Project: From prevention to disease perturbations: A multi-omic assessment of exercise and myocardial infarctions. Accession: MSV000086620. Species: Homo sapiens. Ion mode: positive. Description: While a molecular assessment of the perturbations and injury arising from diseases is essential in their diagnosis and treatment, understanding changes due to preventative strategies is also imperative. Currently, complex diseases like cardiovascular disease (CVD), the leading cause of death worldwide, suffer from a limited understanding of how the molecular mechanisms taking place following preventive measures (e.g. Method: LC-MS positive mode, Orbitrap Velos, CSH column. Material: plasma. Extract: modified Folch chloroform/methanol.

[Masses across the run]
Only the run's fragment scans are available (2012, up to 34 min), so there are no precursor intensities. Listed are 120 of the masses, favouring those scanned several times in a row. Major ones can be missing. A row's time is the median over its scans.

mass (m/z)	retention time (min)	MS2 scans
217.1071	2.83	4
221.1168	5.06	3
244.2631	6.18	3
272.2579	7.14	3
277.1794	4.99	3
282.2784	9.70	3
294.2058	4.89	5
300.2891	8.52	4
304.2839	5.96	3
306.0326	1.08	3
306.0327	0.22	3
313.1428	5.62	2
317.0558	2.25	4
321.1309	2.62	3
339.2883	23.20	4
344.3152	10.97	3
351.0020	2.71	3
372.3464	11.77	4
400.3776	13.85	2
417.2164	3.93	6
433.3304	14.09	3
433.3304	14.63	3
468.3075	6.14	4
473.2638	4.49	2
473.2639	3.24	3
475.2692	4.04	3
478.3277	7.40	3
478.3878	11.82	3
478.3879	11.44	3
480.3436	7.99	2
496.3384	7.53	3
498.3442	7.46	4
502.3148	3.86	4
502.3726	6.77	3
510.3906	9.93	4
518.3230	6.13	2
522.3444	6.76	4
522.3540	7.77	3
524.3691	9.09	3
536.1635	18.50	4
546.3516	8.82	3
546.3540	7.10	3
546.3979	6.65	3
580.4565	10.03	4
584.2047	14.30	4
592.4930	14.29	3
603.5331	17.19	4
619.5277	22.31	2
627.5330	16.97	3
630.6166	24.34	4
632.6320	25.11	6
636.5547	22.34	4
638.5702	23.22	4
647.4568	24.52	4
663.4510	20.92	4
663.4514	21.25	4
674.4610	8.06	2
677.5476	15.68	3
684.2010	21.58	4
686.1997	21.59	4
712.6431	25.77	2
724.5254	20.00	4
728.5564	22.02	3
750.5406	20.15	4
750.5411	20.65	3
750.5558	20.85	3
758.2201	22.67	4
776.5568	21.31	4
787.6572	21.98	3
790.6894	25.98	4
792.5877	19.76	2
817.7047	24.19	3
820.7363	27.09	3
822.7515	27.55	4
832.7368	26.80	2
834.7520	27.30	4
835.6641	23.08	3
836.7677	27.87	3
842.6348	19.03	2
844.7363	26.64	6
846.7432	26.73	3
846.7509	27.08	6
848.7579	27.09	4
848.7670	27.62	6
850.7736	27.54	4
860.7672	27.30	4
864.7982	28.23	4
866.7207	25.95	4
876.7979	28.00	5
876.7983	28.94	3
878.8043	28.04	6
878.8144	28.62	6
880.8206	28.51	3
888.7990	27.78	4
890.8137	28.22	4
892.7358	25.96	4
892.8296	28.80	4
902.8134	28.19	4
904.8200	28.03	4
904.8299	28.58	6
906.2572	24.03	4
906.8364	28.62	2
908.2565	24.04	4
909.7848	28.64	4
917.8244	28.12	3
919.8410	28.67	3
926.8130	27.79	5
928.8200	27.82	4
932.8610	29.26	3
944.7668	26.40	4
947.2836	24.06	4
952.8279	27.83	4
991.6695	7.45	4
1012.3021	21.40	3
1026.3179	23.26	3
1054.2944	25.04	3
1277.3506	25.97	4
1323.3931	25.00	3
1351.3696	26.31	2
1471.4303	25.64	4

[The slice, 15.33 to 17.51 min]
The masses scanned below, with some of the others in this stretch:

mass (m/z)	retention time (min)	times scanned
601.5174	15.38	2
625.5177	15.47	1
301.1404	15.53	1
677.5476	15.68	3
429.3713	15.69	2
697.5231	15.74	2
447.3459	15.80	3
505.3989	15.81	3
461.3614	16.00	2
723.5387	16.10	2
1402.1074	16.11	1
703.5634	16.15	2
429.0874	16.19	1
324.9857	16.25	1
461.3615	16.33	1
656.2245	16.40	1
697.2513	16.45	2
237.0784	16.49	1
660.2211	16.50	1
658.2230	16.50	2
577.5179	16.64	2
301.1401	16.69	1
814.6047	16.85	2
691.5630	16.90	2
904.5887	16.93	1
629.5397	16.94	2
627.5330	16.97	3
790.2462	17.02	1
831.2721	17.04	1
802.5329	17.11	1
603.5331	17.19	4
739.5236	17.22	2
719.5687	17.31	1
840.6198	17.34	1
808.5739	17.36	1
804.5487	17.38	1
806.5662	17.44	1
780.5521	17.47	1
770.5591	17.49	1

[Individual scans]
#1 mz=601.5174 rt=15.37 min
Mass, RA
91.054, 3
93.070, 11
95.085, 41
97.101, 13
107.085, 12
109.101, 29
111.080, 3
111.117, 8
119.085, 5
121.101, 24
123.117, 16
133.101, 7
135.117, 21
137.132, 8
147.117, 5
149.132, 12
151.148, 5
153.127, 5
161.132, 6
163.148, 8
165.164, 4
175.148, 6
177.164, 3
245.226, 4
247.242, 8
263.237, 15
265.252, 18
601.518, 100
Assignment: C39H69O4+; most likely C39H70O5 as [M+H-H2O]+. No structure assigned. Estimated probability 0.84.
Annotated peaks: 601.518 = C39H69O4+ (precursor) | 265.252 = C18H33O+ | 263.237 = C18H31O+ | 247.242 = C18H31+ | 245.226 = C18H29+ | 177.164 = C13H21+ | 175.148 = C13H19+ | 165.164 = C12H21+ | 163.148 = C12H19+ | 161.132 = C12H17+ | 153.127 = C10H17O+ | 151.148 = C11H19+ | 149.132 = C11H17+ | 147.117 = C11H15+ | 137.132 = C10H17+ | 135.117 = C10H15+ | 133.101 = C10H13+ | 123.117 = C9H15+ | 121.101 = C9H13+ | 119.085 = C9H11+ | 111.117 = C8H15+ | 111.080 = C7H11O+ | 109.101 = C8H13+ | 107.085 = C8H11+ | 97.101 = C7H13+ | 95.085 = C7H11+ | 93.070 = C7H9+ | 91.054 = C7H7+

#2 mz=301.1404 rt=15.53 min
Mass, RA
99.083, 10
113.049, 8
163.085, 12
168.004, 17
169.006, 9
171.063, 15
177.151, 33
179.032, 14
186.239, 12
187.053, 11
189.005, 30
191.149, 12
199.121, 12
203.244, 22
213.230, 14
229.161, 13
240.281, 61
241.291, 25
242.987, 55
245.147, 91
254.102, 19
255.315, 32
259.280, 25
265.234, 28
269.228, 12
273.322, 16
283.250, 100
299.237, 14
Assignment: Tentative composition C16H22NaO4+. This scan alone may not settle the call.

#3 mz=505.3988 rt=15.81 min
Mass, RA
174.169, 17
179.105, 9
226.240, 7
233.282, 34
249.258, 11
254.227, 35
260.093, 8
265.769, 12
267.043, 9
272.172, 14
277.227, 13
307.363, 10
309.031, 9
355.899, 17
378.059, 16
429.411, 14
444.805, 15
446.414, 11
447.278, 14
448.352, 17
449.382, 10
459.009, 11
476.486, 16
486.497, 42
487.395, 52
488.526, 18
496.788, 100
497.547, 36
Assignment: Likely siloxane background ion. This scan alone may not settle the call. Estimated probability 0.93.

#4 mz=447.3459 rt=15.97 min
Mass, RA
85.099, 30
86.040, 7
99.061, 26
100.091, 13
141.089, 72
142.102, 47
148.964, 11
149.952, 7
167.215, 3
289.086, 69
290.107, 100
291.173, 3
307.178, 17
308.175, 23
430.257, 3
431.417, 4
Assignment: Tentative composition C28H47O4+. This scan alone may not settle the call. Some main peaks are unassigned, so the spectrum may be mixed.

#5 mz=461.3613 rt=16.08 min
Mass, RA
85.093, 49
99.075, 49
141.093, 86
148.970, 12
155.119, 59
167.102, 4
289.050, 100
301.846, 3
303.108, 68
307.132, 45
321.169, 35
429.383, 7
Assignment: Composition C29H49O4+; not identified further. This scan alone may not settle the call. Some main peaks are unassigned, so the spectrum may be mixed.

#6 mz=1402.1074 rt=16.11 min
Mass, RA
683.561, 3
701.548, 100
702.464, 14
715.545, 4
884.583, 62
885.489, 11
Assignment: Tentative composition C78H155N4O12P2+. Another ion of the same compound would help confirm this. Some main peaks are unassigned, so the spectrum may be mixed.

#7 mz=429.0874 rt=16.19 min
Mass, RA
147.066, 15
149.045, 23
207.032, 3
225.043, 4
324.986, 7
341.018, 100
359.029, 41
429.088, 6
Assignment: Likely siloxane background ion. Estimated probability 0.95.

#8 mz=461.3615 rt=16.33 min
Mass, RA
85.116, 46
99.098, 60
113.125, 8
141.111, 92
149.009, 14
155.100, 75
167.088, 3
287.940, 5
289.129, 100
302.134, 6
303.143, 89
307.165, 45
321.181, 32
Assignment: Composition C29H49O4+; not identified further. This scan alone may not settle the call. Some main peaks are unassigned, so the spectrum may be mixed.

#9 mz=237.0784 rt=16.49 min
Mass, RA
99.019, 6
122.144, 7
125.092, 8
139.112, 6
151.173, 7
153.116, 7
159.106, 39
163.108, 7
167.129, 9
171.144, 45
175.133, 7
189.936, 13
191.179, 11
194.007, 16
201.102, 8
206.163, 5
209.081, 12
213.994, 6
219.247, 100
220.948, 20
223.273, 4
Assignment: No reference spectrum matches. No confident formula. Fragments with one fitting formula: 139.112 C9H15O+.

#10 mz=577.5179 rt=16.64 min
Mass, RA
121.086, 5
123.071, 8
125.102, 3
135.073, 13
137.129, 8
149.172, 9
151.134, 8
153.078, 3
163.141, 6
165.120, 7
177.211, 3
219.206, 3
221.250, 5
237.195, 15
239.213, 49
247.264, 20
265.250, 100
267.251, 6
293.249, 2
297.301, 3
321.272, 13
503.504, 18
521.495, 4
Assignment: Tentative composition C37H69O4+. Some main peaks are unassigned, so the spectrum may be mixed.

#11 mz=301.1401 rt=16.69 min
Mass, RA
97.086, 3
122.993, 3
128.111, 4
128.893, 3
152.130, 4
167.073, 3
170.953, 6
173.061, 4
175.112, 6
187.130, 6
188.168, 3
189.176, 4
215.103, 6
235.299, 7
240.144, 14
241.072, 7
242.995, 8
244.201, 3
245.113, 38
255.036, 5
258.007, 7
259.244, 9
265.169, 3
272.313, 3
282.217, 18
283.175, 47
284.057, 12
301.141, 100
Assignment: Tentative composition C16H22NaO4+.

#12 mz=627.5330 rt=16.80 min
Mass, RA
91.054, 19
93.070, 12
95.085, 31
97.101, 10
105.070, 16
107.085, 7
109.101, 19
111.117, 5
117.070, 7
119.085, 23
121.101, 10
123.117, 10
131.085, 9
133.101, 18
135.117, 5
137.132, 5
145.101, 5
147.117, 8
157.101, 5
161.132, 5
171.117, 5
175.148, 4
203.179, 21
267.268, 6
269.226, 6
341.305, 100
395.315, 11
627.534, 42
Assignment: Tentative composition C41H71O4+.
Annotated peaks: 627.534 = C41H71O4+ (precursor) | 395.315 = C24H43O4+ | 341.305 = C21H41O3+ | 269.226 = C20H29+ | 267.268 = C18H35O+ | 203.179 = C15H23+ | 175.148 = C13H19+ | 171.117 = C13H15+ | 161.132 = C12H17+ | 157.101 = C12H13+ | 147.117 = C11H15+ | 145.101 = C11H13+ | 137.132 = C10H17+ | 135.117 = C10H15+ | 133.101 = C10H13+ | 131.085 = C10H11+ | 123.117 = C9H15+ | 121.101 = C9H13+ | 119.085 = C9H11+ | 117.070 = C9H9+ | 111.117 = C8H15+ | 109.101 = C8H13+ | 107.085 = C8H11+ | 105.070 = C8H9+ | 97.101 = C7H13+ | 95.085 = C7H11+ | 93.070 = C7H9+ | 91.054 = C7H7+

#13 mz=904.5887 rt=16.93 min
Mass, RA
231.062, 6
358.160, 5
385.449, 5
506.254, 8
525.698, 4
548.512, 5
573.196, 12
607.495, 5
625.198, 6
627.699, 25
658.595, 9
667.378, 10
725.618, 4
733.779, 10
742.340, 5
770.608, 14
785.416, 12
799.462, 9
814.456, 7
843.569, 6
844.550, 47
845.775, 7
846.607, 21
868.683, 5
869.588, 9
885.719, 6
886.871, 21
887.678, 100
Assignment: Tentative composition C47H87NO13P+.

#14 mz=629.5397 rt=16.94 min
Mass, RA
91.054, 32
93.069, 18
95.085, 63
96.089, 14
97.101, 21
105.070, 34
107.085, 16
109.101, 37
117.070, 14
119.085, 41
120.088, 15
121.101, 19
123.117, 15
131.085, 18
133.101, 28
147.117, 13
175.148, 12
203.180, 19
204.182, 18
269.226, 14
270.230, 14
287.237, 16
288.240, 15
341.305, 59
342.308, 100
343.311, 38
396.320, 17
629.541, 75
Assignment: Tentative composition C41H71O4+. Estimated probability 0.84. Likely class: Glycerolipids. What was isolated is the M+2 isotope of that ion.

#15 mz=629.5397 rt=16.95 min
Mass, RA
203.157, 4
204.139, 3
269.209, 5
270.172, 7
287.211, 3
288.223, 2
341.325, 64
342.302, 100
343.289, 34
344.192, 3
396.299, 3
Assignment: Tentative composition C41H71O4+. What was isolated is the M+2 isotope of that ion.

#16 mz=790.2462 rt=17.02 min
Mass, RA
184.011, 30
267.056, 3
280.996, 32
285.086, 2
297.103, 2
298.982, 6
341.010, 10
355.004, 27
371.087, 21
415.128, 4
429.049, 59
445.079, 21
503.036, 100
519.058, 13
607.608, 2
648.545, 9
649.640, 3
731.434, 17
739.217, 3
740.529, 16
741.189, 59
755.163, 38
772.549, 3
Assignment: Likely siloxane background ion. This scan alone may not settle the call. Estimated probability 0.93.

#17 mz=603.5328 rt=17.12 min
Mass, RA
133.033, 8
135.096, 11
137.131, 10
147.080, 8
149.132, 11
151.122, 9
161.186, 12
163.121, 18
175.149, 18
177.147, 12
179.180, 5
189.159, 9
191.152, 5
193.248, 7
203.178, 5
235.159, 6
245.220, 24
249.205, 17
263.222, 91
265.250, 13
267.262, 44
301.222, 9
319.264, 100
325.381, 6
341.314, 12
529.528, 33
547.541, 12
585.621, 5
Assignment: Tentative composition C39H71O4+.

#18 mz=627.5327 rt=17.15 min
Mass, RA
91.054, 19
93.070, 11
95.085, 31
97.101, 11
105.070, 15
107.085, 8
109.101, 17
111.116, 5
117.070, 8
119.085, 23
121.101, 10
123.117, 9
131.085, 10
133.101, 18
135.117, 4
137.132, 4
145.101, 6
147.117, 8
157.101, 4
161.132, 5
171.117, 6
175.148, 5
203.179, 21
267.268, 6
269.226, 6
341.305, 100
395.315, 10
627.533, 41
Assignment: Tentative composition C41H71O4+.
Annotated peaks: 627.533 = C41H71O4+ (precursor) | 395.315 = C24H43O4+ | 341.305 = C21H41O3+ | 269.226 = C20H29+ | 267.268 = C18H35O+ | 203.179 = C15H23+ | 175.148 = C13H19+ | 171.117 = C13H15+ | 161.132 = C12H17+ | 157.101 = C12H13+ | 147.117 = C11H15+ | 145.101 = C11H13+ | 137.132 = C10H17+ | 133.101 = C10H13+ | 131.085 = C10H11+ | 123.117 = C9H15+ | 121.101 = C9H13+ | 119.085 = C9H11+ | 117.070 = C9H9+ | 111.116 = C8H15+ | 109.101 = C8H13+ | 107.085 = C8H11+ | 105.070 = C8H9+ | 97.101 = C7H13+ | 95.085 = C7H11+ | 93.070 = C7H9+ | 91.054 = C7H7+

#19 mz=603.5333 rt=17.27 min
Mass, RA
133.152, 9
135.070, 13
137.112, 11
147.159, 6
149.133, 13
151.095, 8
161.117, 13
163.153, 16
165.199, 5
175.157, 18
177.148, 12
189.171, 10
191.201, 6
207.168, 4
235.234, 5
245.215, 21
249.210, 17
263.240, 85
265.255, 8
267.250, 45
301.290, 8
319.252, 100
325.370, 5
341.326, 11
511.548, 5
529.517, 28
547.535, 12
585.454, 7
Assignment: Tentative composition C39H71O4+. Some main peaks are unassigned, so the spectrum may be mixed.

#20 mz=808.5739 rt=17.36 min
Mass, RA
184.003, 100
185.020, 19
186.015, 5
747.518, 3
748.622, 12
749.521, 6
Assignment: A weak lead: PC 38:6, C46H80NO8P, [M+H]+. What was isolated is the M+2 isotope of that ion. Estimated probability 0.58.

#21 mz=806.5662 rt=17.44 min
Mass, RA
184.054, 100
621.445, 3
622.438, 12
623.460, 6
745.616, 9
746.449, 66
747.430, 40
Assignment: Tentative composition C46H81NO8P+. This scan alone may not settle the call.

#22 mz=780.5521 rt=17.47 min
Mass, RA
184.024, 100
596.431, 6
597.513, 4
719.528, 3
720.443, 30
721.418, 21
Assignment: Probably PC 36:5, C44H78NO8P, as [M+H]+. Estimated probability 0.84.
Annotated peaks: 184.024 = C7H6NO5+

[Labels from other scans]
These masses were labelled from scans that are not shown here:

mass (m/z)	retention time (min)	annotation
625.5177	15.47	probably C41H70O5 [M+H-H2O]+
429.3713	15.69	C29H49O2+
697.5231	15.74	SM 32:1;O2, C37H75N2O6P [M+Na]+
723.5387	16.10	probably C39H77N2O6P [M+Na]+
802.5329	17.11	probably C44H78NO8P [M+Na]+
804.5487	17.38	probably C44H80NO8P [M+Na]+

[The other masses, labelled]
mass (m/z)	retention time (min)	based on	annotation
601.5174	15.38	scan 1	probably C39H70O5 [M+H-H2O]+
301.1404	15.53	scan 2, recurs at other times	tentatively C16H22NaO4+ (perhaps background, or a peak's tail)
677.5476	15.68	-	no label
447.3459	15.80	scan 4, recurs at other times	tentatively C28H47O4+ (the spectrum may be mixed) (perhaps background, or a peak's tail)
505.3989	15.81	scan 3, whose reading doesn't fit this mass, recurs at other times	no label (perhaps background, or a peak's tail)
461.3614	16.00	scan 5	probably C29H49O4+ (the spectrum may be mixed)
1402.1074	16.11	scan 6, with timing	probably [2M+H]+ of the molecule that gives 723.5387 (C39H77N2O6P)
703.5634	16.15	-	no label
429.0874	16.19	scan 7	probably a siloxane background ion
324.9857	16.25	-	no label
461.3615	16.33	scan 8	probably C29H49O4+ (the spectrum may be mixed)
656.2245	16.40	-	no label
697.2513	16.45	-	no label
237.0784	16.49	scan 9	no label
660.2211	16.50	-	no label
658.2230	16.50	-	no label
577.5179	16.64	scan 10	tentatively C37H69O4+ (the spectrum may be mixed)
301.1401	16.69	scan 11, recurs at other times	tentatively C16H22NaO4+ (perhaps background, or a peak's tail)
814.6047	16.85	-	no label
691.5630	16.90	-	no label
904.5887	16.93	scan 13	tentatively C47H87NO13P+
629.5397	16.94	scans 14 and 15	perhaps an isotope peak of C41H71O4+
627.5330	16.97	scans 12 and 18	tentatively C41H71O4+
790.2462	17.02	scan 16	probably a siloxane background ion
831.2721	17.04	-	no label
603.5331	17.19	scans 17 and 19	tentatively C39H71O4+
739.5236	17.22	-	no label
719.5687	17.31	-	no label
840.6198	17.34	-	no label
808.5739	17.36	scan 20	perhaps an isotope peak of C46H81NO8P+
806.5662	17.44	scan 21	tentatively C46H81NO8P+
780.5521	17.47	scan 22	likely PC 36:5, C44H78NO8P [M+H]+
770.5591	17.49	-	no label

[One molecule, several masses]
- At 16.10 min, 2 masses probably come from one molecule, C39H77N2O6P: 723.5387 [M+Na]+ and 1402.1074 [2M+H]+.